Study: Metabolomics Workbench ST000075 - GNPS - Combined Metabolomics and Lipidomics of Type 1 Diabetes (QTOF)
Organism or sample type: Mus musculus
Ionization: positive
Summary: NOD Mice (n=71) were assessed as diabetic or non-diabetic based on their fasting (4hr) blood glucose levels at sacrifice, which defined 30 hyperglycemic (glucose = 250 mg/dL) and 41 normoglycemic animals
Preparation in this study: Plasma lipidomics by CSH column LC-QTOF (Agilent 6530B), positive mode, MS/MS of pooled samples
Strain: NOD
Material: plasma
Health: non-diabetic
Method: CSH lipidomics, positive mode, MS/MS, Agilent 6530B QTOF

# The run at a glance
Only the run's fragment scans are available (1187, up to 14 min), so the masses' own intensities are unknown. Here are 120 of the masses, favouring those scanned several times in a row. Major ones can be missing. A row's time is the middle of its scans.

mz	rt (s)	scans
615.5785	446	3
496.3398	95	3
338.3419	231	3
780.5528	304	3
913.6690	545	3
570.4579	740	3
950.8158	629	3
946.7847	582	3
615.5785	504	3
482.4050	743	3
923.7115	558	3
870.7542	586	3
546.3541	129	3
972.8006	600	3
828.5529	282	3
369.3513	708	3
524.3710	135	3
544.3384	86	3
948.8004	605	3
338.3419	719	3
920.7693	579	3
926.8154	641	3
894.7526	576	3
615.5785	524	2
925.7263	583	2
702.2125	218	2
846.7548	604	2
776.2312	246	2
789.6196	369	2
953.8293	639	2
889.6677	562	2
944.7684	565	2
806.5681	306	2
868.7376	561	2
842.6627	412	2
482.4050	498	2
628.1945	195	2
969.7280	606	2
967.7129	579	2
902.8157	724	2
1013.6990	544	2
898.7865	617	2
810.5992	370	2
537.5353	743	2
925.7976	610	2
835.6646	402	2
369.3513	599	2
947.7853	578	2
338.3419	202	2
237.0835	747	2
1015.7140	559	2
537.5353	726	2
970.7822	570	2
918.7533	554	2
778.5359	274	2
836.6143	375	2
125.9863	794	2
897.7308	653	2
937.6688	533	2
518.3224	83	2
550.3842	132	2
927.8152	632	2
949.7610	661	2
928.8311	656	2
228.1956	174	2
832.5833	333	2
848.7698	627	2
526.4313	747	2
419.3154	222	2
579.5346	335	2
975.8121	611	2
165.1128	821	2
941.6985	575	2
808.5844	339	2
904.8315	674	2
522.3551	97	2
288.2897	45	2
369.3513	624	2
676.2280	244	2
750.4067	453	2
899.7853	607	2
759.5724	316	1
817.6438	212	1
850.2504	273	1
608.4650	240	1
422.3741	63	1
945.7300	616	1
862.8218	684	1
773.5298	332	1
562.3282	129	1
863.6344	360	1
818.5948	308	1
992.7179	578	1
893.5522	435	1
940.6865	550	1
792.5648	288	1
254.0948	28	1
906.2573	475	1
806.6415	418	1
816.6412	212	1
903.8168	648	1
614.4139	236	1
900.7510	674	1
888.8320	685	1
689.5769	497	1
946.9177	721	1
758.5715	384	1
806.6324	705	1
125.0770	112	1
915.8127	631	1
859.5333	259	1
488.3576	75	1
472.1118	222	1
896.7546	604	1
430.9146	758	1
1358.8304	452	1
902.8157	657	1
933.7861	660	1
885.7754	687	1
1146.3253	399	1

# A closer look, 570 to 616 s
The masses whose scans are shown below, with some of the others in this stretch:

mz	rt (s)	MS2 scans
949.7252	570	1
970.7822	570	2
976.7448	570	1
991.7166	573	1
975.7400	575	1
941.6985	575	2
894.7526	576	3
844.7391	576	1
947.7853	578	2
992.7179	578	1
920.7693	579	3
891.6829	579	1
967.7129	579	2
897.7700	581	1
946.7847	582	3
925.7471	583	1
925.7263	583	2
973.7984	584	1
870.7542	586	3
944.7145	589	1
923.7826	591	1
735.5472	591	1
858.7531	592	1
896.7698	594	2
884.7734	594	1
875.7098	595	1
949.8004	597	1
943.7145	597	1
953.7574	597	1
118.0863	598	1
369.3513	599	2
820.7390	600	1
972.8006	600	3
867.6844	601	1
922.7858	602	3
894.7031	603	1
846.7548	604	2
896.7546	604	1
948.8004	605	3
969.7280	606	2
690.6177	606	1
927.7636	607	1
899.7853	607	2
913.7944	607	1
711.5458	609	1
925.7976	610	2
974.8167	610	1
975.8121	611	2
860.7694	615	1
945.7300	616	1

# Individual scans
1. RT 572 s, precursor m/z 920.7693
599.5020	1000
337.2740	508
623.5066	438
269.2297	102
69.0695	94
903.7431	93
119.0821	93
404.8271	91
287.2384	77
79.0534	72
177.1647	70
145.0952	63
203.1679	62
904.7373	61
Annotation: triacylglycerol; TG 56:8; C59H98O6; [M+NH4]+.
Peak formulas, by exact mass: 904.7373 C58H98NO6+ (CH4 lost) | 903.7431 C59H99O6+ (NH3 lost) | 599.5020 C39H67O4+ | 337.2740 C21H37O3+ | 79.0534 C6H7+ | 69.0695 C5H9+

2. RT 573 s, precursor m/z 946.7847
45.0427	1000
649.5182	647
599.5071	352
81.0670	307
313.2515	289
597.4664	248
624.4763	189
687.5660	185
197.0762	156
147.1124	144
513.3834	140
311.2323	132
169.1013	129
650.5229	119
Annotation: Ion formula C61H104NO6+; adduct and structure open.

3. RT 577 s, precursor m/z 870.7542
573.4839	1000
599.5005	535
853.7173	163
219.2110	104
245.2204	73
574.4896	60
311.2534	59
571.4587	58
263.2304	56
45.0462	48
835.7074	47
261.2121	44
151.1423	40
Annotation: Lipid: TG 52:5 (C55H96O6, [M+NH4]+).
Peak formulas, by exact mass: 599.5005 C39H67O4+ | 219.2110 C16H27+

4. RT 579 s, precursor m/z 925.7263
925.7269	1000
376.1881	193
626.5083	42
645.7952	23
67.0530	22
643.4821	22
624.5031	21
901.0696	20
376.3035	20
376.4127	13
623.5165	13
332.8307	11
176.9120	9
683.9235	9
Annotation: Appears at about the same time as scan 1, and together they fit one molecule, C59H98O6, as [M+NH4]+ there and [M+Na]+ here. That would make the ion C59H98NaO6+.
Peak formulas, by exact mass: 925.7269 C59H98NaO6+ (precursor) | 626.5083 C44H66O2+• | 376.1881 C21H28O6+•

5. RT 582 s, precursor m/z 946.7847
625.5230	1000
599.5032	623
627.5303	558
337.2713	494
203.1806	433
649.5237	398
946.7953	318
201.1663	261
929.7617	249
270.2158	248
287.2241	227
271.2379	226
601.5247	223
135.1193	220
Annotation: Ion formula C61H104NO6+; adduct and structure open. Estimated probability 0.98.
Peak formulas, by exact mass: 946.7953 C61H104NO6+ (precursor) | 929.7617 C61H101O6+ (NH3 lost) | 649.5237 C39H71NO6+• | 625.5230 C44H67NO+• | 599.5032 C39H67O4+ | 287.2241 C19H29NO+•

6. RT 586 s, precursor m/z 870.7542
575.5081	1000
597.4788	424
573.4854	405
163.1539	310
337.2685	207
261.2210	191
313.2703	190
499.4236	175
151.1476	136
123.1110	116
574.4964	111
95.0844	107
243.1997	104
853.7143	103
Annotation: Ion formula C55H100NO6+; adduct and structure open.

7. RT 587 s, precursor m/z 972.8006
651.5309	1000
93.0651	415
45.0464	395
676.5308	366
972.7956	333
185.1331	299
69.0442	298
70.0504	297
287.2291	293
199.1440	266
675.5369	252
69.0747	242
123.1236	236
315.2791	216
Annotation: Ion formula C63H106NO6+; adduct and structure open.

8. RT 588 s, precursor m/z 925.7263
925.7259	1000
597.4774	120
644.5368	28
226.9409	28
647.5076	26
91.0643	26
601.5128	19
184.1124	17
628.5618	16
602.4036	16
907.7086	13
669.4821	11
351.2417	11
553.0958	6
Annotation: This mass peaks at the same time as that of scan 1, and together they fit one molecule, C59H98O6, as [M+NH4]+ there and [M+Na]+ here. That would make the ion C59H98NaO6+.

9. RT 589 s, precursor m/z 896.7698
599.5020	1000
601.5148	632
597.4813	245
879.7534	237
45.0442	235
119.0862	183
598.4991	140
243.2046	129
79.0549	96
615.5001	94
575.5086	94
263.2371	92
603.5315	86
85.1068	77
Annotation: [M+NH4]+ of TG 54:6, C57H98O6 (rule-based lipid annotation).
Peak formulas, by exact mass: 615.5001 C39H67O5+ | 603.5315 C39H71O4+ | 599.5020 C39H67O4+ | 263.2371 C18H31O+ | 119.0862 C9H11+ | 79.0549 C6H7+

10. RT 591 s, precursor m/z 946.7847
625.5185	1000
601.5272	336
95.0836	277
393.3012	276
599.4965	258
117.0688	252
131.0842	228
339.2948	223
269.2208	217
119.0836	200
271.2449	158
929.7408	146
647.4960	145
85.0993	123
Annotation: Ion formula C61H104NO6+; adduct and structure open.

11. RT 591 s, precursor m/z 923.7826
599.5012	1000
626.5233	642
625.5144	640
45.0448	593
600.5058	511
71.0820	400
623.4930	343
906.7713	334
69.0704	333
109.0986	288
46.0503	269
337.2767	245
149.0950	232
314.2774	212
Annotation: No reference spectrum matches. Formula: undetermined. Small ions: 69.0704 C5H9+.

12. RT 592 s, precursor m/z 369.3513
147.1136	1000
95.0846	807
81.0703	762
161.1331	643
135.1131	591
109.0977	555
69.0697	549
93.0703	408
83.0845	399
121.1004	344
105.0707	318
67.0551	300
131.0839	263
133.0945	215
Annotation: Best ion formula, uncertain: C27H45+. A better scan would help confirm this. Estimated probability 0.83.
Peak formulas, by exact mass: 161.1331 C12H17+ | 121.1004 C9H13+ | 105.0707 C8H9+ | 95.0846 C7H11+ | 93.0703 C7H9+ | 83.0845 C6H11+ | 81.0703 C6H9+ | 69.0697 C5H9+ | 67.0551 C5H7+

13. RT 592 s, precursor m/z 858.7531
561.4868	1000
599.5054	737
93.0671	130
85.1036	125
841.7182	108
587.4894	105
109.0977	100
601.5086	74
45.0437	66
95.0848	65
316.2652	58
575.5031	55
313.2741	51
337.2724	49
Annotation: [M+NH4]+ of TG 51:4, C54H96O6 (rule-based lipid annotation).
Peak formulas, by exact mass: 599.5054 C39H67O4+ | 587.4894 C37H65NO4+• | 575.5031 C37H67O4+ | 561.4868 C36H65O4+ | 337.2724 C21H37O3+ | 313.2741 C19H37O3+ | 95.0848 C7H11+

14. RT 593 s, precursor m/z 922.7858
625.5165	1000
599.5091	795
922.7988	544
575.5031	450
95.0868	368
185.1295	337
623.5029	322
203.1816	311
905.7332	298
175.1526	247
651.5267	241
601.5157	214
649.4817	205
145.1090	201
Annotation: Ion formula C59H104NO6+; adduct and structure open. Estimated probability 1.00. Class: Glycerolipids.
Peak formulas, by exact mass: 625.5165 C41H69O4+ | 623.5029 C41H67O4+ | 575.5031 C37H67O4+

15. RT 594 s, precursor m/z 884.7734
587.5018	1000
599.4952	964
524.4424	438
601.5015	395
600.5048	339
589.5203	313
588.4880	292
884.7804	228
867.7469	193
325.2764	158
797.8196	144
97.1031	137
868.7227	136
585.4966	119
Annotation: C56H102NO6+; most likely C56H98O6 as [M+NH4]+. No structure assigned.

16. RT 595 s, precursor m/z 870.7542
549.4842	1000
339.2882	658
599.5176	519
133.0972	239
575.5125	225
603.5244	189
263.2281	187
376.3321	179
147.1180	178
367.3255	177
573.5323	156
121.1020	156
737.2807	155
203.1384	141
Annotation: Ion formula C55H100NO6+; adduct and structure open. Estimated probability 0.99.
Peak formulas, by exact mass: 603.5244 C38H69NO4+• | 549.4842 C35H65O4+ | 376.3321 C25H44O2+• | 339.2882 C21H39O3+ | 121.1020 C9H13+

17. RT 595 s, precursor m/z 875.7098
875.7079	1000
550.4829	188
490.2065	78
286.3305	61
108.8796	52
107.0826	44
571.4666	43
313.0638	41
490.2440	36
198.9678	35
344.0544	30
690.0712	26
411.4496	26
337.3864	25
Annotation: Ion formula C55H96NaO6+; adduct and structure open. Another ion of the same compound would help confirm this.

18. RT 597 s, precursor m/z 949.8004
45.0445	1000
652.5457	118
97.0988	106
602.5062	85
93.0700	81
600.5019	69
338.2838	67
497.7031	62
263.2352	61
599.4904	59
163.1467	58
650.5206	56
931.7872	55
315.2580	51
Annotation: Best ion formula, uncertain: C61H106NO6+. What was isolated is the M+1 isotope of that ion.

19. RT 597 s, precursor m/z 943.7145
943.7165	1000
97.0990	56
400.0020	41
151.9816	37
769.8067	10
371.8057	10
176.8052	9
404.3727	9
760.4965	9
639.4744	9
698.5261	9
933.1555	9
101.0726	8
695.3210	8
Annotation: Ion formula C59H100KO6+; adduct and structure open. Another ion of the same compound would help confirm this.

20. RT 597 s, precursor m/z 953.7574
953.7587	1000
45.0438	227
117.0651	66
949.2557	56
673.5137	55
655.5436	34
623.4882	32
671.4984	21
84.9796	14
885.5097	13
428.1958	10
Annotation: Best ion formula, uncertain: C61H102NaO6+. Another ion of the same compound would help confirm this.

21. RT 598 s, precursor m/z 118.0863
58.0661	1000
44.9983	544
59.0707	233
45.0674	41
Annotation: Ion formula C5H12NO2+; adduct and structure open.

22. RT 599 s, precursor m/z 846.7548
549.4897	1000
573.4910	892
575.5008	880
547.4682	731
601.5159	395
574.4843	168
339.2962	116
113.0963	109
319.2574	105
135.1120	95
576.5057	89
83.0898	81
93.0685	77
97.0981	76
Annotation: Lipid: TG 50:3 (C53H96O6, [M+NH4]+).
Peak formulas, by exact mass: 601.5159 C39H69O4+ | 575.5008 C37H67O4+ | 574.4843 C36H64NO4+ | 549.4897 C35H65O4+ | 113.0963 C7H13O+

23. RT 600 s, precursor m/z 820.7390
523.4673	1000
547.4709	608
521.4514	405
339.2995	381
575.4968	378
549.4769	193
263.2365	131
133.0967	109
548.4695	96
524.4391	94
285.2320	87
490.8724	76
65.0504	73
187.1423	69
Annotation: Ion formula C51H98NO6+; adduct and structure open.

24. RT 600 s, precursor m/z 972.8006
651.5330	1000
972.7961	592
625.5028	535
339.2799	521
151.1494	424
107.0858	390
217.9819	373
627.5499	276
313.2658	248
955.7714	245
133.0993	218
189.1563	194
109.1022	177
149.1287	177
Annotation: Ion formula C63H106NO6+; adduct and structure open.

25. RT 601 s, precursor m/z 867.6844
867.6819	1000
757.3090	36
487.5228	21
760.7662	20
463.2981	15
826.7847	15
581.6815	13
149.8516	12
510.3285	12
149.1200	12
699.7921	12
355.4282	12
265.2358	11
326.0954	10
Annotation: Appears at about the same time as scan 22, and together they fit one molecule, C53H96O6, as [M+NH4]+ there and [M+K]+ here. That would make the ion C53H96KO6+.

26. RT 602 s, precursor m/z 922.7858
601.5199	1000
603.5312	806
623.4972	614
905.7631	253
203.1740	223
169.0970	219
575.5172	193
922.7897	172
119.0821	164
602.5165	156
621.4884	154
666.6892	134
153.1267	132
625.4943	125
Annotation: Lipid: TG 56:7 (C59H100O6, [M+NH4]+).
Peak formulas, by exact mass: 922.7897 C59H104NO6+ (precursor) | 905.7631 C59H101O6+ (NH3 lost) | 666.6892 C47H88N+ | 621.4884 C41H65O4+ | 603.5312 C39H71O4+ | 602.5165 C38H68NO4+ | 601.5199 C39H69O4+ | 575.5172 C41H67O+ | 153.1267 C10H17O+

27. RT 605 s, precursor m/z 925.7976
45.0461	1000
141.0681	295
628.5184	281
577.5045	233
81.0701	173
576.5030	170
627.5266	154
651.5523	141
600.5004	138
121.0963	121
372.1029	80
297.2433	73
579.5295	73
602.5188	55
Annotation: Best ion formula, uncertain: C58H105N2O6+. Another ion of the same compound would help confirm this. Estimated probability 0.70.
Peak formulas, by exact mass: 651.5523 C40H75O6+ | 628.5184 C39H68N2O4+• | 627.5266 C36H71N2O6+ | 600.5004 C38H66NO4+ | 577.5045 C36H67NO4+• | 576.5030 C39H64N2O+• | 297.2433 C18H33O3+ | 121.0963 C4H13N2O2+ | 81.0701 C6H9+

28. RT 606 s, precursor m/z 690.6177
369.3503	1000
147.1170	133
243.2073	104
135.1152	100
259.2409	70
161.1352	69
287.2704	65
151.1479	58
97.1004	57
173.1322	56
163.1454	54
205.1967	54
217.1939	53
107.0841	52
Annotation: cholesteryl ester; CE 20:4; C47H76O2; [M+NH4]+.
Peak formulas, by exact mass: 369.3503 C27H45+ | 259.2409 C19H31+ | 217.1939 C16H25+ | 173.1322 C13H17+ | 151.1479 C11H19+ | 147.1170 C11H15+ | 97.1004 C7H13+

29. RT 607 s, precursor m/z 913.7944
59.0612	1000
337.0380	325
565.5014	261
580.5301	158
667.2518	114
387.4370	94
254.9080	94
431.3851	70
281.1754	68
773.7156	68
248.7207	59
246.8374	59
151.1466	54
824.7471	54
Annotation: Best ion formula, uncertain: C57H105N2O6+. Another ion of the same compound would help confirm this. Estimated probability 0.80.
Peak formulas, by exact mass: 824.7471 C54H98NO4+ (C3H7NO2 lost) | 580.5301 C36H70NO4+ | 431.3851 C24H51N2O4+ | 281.1754 C16H25O4+ | 59.0612 C2H7N2+

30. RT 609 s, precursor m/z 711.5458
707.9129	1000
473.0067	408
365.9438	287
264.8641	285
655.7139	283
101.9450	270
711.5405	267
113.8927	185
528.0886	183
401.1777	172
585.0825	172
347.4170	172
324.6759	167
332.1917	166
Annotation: Elutes with scan 28, and together they fit one molecule, C47H76O2, as [M+NH4]+ there and [M+K]+ here. So this ion is probably C47H76KO2+.

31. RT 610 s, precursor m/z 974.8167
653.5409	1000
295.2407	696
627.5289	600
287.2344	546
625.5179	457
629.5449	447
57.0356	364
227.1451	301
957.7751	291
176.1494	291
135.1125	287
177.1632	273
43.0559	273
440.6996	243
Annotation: Ion formula C63H108NO6+; adduct and structure open.

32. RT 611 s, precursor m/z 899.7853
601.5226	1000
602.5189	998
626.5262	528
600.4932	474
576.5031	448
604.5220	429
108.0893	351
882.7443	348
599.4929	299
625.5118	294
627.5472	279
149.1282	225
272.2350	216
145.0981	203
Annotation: Ion formula C57H104NO6+; adduct and structure open. What was isolated is the M+1 isotope of that ion.

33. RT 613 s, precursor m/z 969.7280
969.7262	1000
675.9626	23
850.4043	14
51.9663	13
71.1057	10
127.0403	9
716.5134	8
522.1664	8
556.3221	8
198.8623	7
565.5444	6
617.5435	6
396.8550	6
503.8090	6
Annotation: Ion formula C61H102KO6+; adduct and structure open. Another ion of the same compound would help confirm this.

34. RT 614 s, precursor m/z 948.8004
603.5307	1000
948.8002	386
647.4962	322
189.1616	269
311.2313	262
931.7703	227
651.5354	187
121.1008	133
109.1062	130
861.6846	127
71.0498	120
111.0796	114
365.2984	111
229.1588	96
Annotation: Ion formula C61H106NO6+; adduct and structure open.

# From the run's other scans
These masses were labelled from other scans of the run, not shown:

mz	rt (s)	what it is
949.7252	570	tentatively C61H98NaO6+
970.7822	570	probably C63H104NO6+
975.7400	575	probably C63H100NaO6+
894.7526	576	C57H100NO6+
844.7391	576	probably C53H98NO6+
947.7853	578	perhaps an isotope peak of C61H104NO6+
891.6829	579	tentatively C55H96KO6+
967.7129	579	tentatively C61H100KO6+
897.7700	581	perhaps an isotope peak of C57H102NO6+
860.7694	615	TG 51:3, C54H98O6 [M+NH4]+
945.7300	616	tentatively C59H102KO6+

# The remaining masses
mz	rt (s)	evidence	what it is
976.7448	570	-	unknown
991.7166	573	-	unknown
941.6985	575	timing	probably [M+K]+ of the molecule that gives 920.7693 (TG 56:8)
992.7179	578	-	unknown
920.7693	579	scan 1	TG 56:8, C59H98O6 [M+NH4]+
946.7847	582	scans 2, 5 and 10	probably C61H104NO6+
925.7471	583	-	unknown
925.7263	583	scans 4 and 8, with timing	probably [M+Na]+ of the molecule that gives 920.7693 (TG 56:8)
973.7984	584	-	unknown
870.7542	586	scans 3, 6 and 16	TG 52:5, C55H96O6 [M+NH4]+
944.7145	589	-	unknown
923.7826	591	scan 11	unknown
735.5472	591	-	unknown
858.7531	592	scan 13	TG 51:4, C54H96O6 [M+NH4]+
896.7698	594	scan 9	TG 54:6, C57H98O6 [M+NH4]+
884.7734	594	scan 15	probably C56H98O6 [M+NH4]+
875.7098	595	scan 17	probably C55H96NaO6+
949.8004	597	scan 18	perhaps an isotope peak of C61H106NO6+
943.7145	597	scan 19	probably C59H100KO6+
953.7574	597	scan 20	tentatively C61H102NaO6+
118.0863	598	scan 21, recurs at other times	probably C5H12NO2+ (perhaps background, or a peak's tail)
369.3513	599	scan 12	tentatively C27H45+
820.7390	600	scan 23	probably C51H98NO6+
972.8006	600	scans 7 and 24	probably C63H106NO6+
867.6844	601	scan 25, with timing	probably [M+K]+ of the molecule that gives 846.7548 (TG 50:3)
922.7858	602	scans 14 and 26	TG 56:7, C59H100O6 [M+NH4]+
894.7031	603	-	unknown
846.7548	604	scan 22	TG 50:3, C53H96O6 [M+NH4]+
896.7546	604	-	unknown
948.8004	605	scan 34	probably C61H106NO6+
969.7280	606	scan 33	probably C61H102KO6+
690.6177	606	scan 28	CE 20:4, C47H76O2 [M+NH4]+
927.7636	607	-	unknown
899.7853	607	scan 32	perhaps an isotope peak of C57H104NO6+
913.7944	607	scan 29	tentatively C57H105N2O6+
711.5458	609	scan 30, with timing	probably [M+K]+ of the molecule that gives 690.6177 (CE 20:4)
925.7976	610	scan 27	tentatively C58H105N2O6+
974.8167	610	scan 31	probably C63H108NO6+
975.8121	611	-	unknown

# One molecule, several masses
- At 579 s, 3 masses probably come from one molecule, TG 56:8 (C59H98O6): 920.7693 [M+NH4]+, 925.7263 [M+Na]+ and 941.6985 [M+K]+.
- At 604 s, 2 masses probably come from one molecule, TG 50:3 (C53H96O6): 846.7548 [M+NH4]+ and 867.6844 [M+K]+.
- At 606 s, 2 masses probably come from one molecule, CE 20:4 (C47H76O2): 690.6177 [M+NH4]+ and 711.5458 [M+K]+.